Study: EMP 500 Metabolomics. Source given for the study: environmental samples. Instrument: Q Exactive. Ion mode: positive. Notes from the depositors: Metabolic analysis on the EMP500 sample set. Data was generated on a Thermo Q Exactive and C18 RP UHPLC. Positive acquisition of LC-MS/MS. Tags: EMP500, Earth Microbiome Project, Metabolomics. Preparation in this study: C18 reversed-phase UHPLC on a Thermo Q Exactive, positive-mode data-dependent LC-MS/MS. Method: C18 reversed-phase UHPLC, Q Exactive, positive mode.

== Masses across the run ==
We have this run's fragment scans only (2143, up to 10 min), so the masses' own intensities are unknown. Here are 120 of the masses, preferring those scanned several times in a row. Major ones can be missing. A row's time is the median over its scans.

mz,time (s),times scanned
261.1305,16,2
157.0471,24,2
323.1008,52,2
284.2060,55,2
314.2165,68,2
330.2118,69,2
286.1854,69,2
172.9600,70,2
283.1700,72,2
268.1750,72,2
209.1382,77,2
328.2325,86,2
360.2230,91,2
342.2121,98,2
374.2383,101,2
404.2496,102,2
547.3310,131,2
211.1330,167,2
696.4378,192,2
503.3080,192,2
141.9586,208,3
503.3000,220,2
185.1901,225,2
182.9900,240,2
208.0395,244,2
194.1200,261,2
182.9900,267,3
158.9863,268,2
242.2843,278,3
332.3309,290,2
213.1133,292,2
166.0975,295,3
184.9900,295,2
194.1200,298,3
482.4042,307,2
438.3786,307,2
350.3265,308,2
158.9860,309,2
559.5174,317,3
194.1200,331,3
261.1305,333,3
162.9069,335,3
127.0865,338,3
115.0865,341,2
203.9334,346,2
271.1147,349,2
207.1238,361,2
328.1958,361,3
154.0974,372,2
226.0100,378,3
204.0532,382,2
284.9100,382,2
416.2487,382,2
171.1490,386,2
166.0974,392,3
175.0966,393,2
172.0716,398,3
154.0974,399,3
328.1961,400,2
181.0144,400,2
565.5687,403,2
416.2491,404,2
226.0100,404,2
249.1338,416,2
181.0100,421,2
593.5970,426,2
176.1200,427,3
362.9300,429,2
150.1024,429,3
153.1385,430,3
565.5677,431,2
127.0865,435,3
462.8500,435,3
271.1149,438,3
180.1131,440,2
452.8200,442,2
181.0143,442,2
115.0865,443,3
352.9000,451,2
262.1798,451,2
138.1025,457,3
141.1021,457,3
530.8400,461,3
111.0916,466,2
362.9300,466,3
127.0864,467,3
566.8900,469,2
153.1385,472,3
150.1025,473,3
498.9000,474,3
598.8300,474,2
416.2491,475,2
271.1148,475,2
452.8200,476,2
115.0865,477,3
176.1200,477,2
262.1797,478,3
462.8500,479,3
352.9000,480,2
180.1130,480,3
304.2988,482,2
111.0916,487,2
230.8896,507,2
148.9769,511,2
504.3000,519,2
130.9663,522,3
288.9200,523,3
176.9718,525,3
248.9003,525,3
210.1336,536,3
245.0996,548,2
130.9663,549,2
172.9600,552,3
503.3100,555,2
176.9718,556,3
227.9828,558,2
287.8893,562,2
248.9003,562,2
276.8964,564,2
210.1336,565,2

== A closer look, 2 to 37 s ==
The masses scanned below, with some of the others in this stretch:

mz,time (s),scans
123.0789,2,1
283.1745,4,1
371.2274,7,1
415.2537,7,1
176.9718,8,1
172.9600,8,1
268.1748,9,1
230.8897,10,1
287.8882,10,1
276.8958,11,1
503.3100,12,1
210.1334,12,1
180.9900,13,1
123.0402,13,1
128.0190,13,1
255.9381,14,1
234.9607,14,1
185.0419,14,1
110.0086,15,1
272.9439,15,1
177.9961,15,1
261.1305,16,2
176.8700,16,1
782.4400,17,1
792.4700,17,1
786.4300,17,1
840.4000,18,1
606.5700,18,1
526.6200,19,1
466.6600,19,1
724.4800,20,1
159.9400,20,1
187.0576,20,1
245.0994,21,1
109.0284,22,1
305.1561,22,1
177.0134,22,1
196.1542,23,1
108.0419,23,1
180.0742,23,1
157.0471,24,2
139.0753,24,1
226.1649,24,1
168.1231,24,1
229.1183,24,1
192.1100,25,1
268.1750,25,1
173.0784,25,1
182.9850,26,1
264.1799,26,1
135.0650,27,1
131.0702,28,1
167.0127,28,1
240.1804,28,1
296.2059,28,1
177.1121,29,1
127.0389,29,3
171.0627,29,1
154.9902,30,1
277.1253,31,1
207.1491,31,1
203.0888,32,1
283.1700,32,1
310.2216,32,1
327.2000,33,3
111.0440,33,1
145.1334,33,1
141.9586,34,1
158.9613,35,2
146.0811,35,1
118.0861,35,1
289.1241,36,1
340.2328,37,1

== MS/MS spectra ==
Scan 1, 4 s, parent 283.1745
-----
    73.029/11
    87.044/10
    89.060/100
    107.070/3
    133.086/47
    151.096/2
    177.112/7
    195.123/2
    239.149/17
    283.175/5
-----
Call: Neutral formula C12H26O7 ([M+H]+); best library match Hexaethylene glycol, SMILES OCCOCCOCCOCCOCCOCCO. Class: Organooxygen compounds.
Fragment ions:
m/z 283.175 C12H27O7+ precursor
m/z 239.149 C10H23O6+
m/z 195.123 C8H19O5+ (piece *OCCOCCOCCOCCO)
m/z 177.112 C8H17O4+ (piece *CCOCCOCCOCCO)
m/z 151.096 C6H15O4+ (piece *OCCOCCOCCO)
m/z 89.060 C4H9O2+ (piece *CCOCCO)
m/z 87.044 C4H7O2+

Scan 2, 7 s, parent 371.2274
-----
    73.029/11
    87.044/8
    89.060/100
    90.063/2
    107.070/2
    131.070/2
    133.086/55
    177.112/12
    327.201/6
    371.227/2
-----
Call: Composition C16H35O9+; not identified further. Likely class: Organooxygen compounds.
Fragment ions:
m/z 371.227 C16H35O9+ precursor
m/z 327.201 C14H31O8+
m/z 177.112 C8H17O4+
m/z 89.060 C4H9O2+
m/z 87.044 C4H7O2+
m/z 73.029 C3H5O2+

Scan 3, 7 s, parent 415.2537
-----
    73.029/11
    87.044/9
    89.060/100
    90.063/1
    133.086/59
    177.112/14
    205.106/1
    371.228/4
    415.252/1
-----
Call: C18H38O10, [M+H]+: Nonaethylene glycol or an isomer (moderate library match). OCCOCCOCCOCCOCCOCCOCCOCCOCCO. Belongs to Organooxygen compounds.
Fragment ions:
m/z 415.252 C18H39O10+ precursor
m/z 371.228 C16H35O9+
m/z 177.112 C8H17O4+
m/z 89.060 C4H9O2+
m/z 87.044 C4H7O2+

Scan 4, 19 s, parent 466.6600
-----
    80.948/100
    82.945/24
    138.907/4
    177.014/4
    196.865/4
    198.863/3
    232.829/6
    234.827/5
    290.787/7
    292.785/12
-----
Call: Likely inorganic or metal-containing ion.

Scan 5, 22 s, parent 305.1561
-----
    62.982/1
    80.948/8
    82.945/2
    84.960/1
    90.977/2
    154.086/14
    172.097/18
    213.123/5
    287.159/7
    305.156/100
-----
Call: Composition C12H26NaO7+; not identified further. Another ion of the same compound would help confirm this.

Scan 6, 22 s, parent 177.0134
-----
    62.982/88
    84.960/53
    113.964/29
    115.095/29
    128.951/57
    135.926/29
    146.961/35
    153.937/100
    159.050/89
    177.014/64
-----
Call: Unassigned.

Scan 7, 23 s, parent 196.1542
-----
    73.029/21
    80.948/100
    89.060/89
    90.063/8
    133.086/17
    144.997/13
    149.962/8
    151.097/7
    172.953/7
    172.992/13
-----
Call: Composition C8H22NO4+; not identified further. Likely class: Organooxygen compounds.
Fragment ions:
m/z 151.097 C6H15O4+
m/z 89.060 C4H9O2+
m/z 73.029 C3H5O2+

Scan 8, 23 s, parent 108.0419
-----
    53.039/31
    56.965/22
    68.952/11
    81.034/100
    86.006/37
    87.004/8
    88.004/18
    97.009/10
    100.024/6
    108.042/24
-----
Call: Small ions: 53.039 C4H5+.

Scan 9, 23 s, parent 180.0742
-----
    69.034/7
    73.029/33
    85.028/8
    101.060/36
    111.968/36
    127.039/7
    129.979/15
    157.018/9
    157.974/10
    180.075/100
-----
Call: Likely formula C6H11N3O2 ([M+Na]+, ion C6H11N3NaO2+). Another ion of the same compound would help confirm this.
Fragment ions:
m/z 180.075 C6H11N3NaO2+ precursor
m/z 101.060 C5H9O2+
m/z 85.028 C4H5O2+
m/z 73.029 C3H5O2+
m/z 69.034 C4H5O+

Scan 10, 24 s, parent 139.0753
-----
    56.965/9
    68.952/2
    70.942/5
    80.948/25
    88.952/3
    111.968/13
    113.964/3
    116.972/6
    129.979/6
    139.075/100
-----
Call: Ion formula probably C8H11O2+.

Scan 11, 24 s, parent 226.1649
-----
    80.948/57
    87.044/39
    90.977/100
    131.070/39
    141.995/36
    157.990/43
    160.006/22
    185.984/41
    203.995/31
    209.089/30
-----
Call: Composition C9H24NO5+; not identified further. This scan alone may not settle the call. Much of the strong signal is not assigned to this ion.

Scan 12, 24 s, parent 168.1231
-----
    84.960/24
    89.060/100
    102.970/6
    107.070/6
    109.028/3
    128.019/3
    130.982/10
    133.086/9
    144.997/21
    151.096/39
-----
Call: Likely formula C6H14O4 ([M+NH4]+, ion C6H18NO4+). Likely class: Organooxygen compounds.
Chance of each structure for C6H14O4 [M+NH4]+:
Triethylene glycol, OCCOCCOCCO 0.55
not listed 0.45
Fragment ions:
m/z 151.096 C6H15O4+
m/z 107.070 C4H11O3+
m/z 89.060 C4H9O2+

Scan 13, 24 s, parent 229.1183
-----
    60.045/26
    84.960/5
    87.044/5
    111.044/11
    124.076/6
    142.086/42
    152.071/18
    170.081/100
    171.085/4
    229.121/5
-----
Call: Ion formula probably C10H17N2O4+.
Fragment ions:
m/z 229.121 C10H17N2O4+ precursor
m/z 170.081 C8H12NO3+
m/z 152.071 C8H10NO2+
m/z 142.086 C7H12NO2+
m/z 124.076 C7H10NO+
m/z 111.044 C6H7O2+
m/z 87.044 C4H7O2+
m/z 60.045 C2H6NO+

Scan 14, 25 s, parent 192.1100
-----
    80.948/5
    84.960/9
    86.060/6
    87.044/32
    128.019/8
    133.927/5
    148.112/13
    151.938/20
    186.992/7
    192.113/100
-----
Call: Small ions: 86.060 C4H8NO+.

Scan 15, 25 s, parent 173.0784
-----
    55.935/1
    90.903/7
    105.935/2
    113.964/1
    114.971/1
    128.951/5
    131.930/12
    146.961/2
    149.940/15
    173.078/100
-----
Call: Composition C6H14NaO4+; not identified further. Another ion of the same compound would help confirm this.

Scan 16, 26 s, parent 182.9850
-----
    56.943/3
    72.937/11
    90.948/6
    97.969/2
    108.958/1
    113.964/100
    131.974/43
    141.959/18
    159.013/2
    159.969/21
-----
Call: Likely inorganic or metal-containing ion.

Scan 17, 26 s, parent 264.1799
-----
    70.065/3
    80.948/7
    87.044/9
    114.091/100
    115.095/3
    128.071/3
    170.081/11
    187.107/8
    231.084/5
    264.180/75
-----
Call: Ion formula probably C12H26NO5+. This scan alone may not settle the call.
Fragment ions:
m/z 264.180 C12H26NO5+ precursor
m/z 114.091 C6H12NO+
m/z 87.044 C4H7O2+

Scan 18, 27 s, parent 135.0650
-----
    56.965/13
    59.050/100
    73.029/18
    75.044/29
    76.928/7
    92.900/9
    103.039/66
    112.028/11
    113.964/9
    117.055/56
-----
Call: Likely formula C5H10O4 ([M+H]+, ion C5H11O4+).
Fragment ions:
m/z 117.055 C5H9O3+
m/z 103.039 C4H7O3+
m/z 75.044 C3H7O2+
m/z 73.029 C3H5O2+
m/z 59.050 C3H7O+

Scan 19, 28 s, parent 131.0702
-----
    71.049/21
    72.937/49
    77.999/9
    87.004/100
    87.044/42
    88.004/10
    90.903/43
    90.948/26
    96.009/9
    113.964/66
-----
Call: Composition C6H11O3+; not identified further. This scan alone may not settle the call. Much of the strong signal is not assigned to this ion.

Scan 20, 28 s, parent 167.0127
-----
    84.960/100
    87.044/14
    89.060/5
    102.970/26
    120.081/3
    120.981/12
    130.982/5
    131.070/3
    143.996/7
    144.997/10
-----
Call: Likely inorganic or metal-containing ion.

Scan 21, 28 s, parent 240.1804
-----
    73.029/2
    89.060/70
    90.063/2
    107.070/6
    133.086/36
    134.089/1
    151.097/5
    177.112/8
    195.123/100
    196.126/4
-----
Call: [M+NH4]+ of C10H22O5, probably 3,6,9,12-Tetraoxatetradecan-1-ol, CCOCCOCCOCCOCCO. Likely class: Organooxygen compounds.
Chance of each structure for C10H22O5 [M+NH4]+:
3,6,9,12-Tetraoxatetradecan-1-ol, CCOCCOCCOCCOCCO 0.73
not listed 0.27
Fragment ions:
m/z 195.123 C8H19O5+
m/z 177.112 C8H17O4+
m/z 151.097 C6H15O4+ (piece *OCCOCCOCCO)
m/z 107.070 C4H11O3+ (piece *OCCOCCO)
m/z 89.060 C4H9O2+

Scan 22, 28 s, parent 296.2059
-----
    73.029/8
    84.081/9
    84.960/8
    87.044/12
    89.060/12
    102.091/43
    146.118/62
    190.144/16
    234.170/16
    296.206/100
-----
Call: Likely formula C13H29NO6 ([M+H]+, ion C13H30NO6+). Likely class: Organooxygen compounds.
Chance of each structure for C13H29NO6 [M+H]+:
CN(CCOCCO)CCOCCOCCOCCO 0.40
CN(CCO)CCOCCOCCOCCOCCO 0.04
not listed 0.56
Fragment ions:
m/z 296.206 C13H30NO6+ precursor
m/z 234.170 C11H24NO4+
m/z 190.144 C9H20NO3+
m/z 146.118 C7H16NO2+
m/z 102.091 C5H12NO+
m/z 89.060 C4H9O2+
m/z 87.044 C4H7O2+
m/z 84.081 C5H10N+
m/z 73.029 C3H5O2+

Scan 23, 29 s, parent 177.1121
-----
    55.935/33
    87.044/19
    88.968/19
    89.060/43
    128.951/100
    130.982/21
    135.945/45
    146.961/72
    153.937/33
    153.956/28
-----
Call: Likely inorganic or metal-containing ion.

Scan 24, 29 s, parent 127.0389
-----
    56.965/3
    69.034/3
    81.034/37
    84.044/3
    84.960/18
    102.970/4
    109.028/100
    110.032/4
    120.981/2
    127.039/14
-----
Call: Composition C6H7O3+; not identified further.
Fragment ions:
m/z 127.039 C6H7O3+ precursor
m/z 109.028 C6H5O2+
m/z 81.034 C5H5O+

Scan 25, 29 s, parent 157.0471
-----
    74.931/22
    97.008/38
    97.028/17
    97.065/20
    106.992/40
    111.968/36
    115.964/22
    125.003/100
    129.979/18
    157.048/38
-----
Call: Appears at about the same time as scan 18, and the two masses fit one molecule, C5H10O4, as [M+H]+ there and [M+Na]+ here. That would make the ion C5H10NaO4+.

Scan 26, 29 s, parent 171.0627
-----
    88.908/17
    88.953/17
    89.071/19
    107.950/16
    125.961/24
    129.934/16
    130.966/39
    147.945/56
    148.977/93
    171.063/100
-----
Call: Ion formula probably C6H12NaO4+. Another ion of the same compound would help confirm this. Much of the strong signal is not assigned to this ion.

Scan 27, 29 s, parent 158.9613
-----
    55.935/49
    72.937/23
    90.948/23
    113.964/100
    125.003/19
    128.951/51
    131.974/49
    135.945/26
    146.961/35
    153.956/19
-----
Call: Likely salt cluster ion.

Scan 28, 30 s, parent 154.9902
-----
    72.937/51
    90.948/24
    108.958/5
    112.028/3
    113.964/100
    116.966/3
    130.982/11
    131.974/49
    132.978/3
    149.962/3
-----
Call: Likely inorganic or metal-containing ion.

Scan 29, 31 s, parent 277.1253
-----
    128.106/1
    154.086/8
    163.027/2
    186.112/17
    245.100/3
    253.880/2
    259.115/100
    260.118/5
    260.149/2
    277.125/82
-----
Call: Likely formula C10H22O7 ([M+Na]+, ion C10H22NaO7+).
Fragment ions:
m/z 277.125 C10H22NaO7+ precursor
m/z 259.115 C10H20NaO6+

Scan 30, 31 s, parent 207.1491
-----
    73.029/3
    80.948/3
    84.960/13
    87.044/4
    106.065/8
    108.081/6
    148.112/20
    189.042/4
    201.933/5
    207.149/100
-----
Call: Likely formula C12H18N2O ([M+H]+, ion C12H19N2O+).

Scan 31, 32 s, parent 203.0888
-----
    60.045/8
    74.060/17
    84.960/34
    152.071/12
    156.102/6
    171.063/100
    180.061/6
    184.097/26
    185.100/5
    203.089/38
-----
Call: Likely formula C7H16O5 ([M+Na]+, ion C7H16NaO5+). This scan alone may not settle the call.
Fragment ions:
m/z 203.089 C7H16NaO5+ precursor
m/z 171.063 C6H12NaO4+

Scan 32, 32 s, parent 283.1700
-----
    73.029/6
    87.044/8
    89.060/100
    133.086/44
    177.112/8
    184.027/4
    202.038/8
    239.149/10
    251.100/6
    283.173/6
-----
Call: Small ions: 89.060 C4H9O2+, 87.044 C4H7O2+, 73.029 C3H5O2+. Often a marker: 89.060 (polyethylene glycol unit); isomers are possible.

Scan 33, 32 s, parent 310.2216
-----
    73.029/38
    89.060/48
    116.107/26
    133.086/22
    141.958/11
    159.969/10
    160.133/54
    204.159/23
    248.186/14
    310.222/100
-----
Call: Small ions: 160.133 C8H18NO2+, 89.060 C4H9O2+, 73.029 C3H5O2+. Often a marker: 89.060 (polyethylene glycol unit); isomers are possible. Ranked ion formulas (unconfirmed): C14H32NO6+ 0.35.

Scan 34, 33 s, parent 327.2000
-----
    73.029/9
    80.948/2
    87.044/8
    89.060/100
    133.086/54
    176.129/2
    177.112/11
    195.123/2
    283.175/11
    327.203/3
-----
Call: [M+H]+ of C14H30O8, probably heptaethylene glycol, OCCOCCOCCOCCOCCOCCOCCO. Likely class: Organooxygen compounds.
Chance of each structure for C14H30O8 [M+H]+:
heptaethylene glycol, OCCOCCOCCOCCOCCOCCOCCO 0.74
not listed 0.26
Fragment ions:
m/z 327.203 C14H31O8+ precursor
m/z 283.175 C12H27O7+
m/z 177.112 C8H17O4+ (piece *CCOCCOCCOCCO)
m/z 89.060 C4H9O2+ (piece *CCOCCO)
m/z 87.044 C4H7O2+
m/z 73.029 C3H5O2+

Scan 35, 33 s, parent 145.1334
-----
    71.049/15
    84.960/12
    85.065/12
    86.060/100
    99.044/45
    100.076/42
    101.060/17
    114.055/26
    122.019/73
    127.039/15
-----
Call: Likely formula C7H16N2O ([M+H]+, ion C7H17N2O+). Much of the strong signal is not assigned to this ion.

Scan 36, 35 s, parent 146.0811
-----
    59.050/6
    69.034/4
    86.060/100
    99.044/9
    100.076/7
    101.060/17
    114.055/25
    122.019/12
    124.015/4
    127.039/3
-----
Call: Likely formula C6H11NO3 ([M+H]+, ion C6H12NO3+).
Fragment ions:
m/z 114.055 C5H8NO2+
m/z 101.060 C5H9O2+
m/z 100.076 C5H10NO+
m/z 99.044 C5H7O2+
m/z 86.060 C4H8NO+
m/z 59.050 C3H7O+

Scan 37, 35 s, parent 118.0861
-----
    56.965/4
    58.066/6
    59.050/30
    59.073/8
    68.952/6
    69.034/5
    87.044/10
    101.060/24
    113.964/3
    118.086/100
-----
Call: Composition C5H12NO2+; not identified further.
Fragment ions:
m/z 118.086 C5H12NO2+ precursor
m/z 101.060 C5H9O2+
m/z 87.044 C4H7O2+
m/z 69.034 C4H5O+
m/z 59.050 C3H7O+

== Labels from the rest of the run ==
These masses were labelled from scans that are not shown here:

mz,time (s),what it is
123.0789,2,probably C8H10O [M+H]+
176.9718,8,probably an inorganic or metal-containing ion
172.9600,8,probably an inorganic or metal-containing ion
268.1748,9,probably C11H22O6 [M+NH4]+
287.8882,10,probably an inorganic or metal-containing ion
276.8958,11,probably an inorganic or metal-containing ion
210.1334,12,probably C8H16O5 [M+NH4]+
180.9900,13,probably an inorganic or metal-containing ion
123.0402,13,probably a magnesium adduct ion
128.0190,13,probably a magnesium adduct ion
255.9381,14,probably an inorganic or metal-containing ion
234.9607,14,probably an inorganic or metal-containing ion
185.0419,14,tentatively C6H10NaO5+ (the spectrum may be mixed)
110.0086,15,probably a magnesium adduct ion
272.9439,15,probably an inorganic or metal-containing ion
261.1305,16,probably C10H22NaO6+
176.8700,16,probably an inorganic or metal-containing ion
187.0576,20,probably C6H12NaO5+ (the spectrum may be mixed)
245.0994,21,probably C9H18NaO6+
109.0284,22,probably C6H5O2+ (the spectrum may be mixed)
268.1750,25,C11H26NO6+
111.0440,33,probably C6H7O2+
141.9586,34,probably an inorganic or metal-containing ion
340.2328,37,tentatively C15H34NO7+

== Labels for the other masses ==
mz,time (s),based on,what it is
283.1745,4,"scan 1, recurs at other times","putatively Hexaethylene glycol, C12H26O7 [M+H]+, usually a lab contaminant (perhaps background, or a peak's tail)"
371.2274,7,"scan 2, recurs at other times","C16H35O9+ (perhaps background, or a peak's tail)"
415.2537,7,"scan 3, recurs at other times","tentatively Nonaethylene glycol or an isomer, C18H38O10 [M+H]+, usually a lab contaminant (perhaps background, or a peak's tail)"
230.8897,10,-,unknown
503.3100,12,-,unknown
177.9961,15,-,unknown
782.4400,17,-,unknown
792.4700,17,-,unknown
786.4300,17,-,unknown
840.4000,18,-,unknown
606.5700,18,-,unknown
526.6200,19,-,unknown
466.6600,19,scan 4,probably an inorganic or metal-containing ion
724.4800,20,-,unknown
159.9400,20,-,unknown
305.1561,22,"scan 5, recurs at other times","probably C12H26NaO7+ (perhaps background, or a peak's tail)"
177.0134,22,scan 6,unknown
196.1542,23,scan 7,C8H22NO4+
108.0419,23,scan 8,unknown
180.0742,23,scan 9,probably C6H11N3O2 [M+Na]+
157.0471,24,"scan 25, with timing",probably [M+Na]+ of the molecule that gives 135.0650 (C5H10O4)
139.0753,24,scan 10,tentatively C8H11O2+
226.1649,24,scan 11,probably C9H24NO5+ (the spectrum may be mixed)
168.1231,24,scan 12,probably C6H14O4 [M+NH4]+
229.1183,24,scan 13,tentatively C10H17N2O4+
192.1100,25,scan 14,unknown
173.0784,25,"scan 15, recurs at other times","probably C6H14NaO4+ (perhaps background, or a peak's tail)"
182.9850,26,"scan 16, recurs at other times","probably an inorganic or metal-containing ion (perhaps background, or a peak's tail)"
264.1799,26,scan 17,tentatively C12H26NO5+
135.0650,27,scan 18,probably C5H10O4 [M+H]+
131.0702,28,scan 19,probably C6H11O3+ (the spectrum may be mixed)
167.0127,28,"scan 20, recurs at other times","probably an inorganic or metal-containing ion (perhaps background, or a peak's tail)"
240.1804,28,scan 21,"likely 3,6,9,12-Tetraoxatetradecan-1-ol, C10H22O5 [M+NH4]+, usually a lab contaminant"
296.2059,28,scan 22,probably C13H29NO6 [M+H]+
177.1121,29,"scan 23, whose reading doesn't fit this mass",unknown
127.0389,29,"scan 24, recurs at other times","C6H7O3+ (perhaps background, or a peak's tail)"
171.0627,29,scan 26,tentatively C6H12NaO4+ (the spectrum may be mixed)
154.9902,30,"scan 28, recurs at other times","probably an inorganic or metal-containing ion (perhaps background, or a peak's tail)"
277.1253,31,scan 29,probably C10H22O7 [M+Na]+
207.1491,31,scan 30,probably C12H18N2O [M+H]+
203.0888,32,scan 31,probably C7H16O5 [M+Na]+
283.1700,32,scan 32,unknown
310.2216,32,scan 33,unknown
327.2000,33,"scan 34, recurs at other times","likely heptaethylene glycol, C14H30O8 [M+H]+, usually a lab contaminant (perhaps background, or a peak's tail)"
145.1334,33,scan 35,probably C7H16N2O [M+H]+ (the spectrum may be mixed)
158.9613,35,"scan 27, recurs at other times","probably a salt cluster ion (perhaps background, or a peak's tail)"
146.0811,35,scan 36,probably C6H11NO3 [M+H]+
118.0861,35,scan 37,C5H12NO2+
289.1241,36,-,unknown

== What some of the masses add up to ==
- At 27 s, 2 masses probably come from one molecule, C5H10O4: 135.0650 [M+H]+ and 157.0471 [M+Na]+.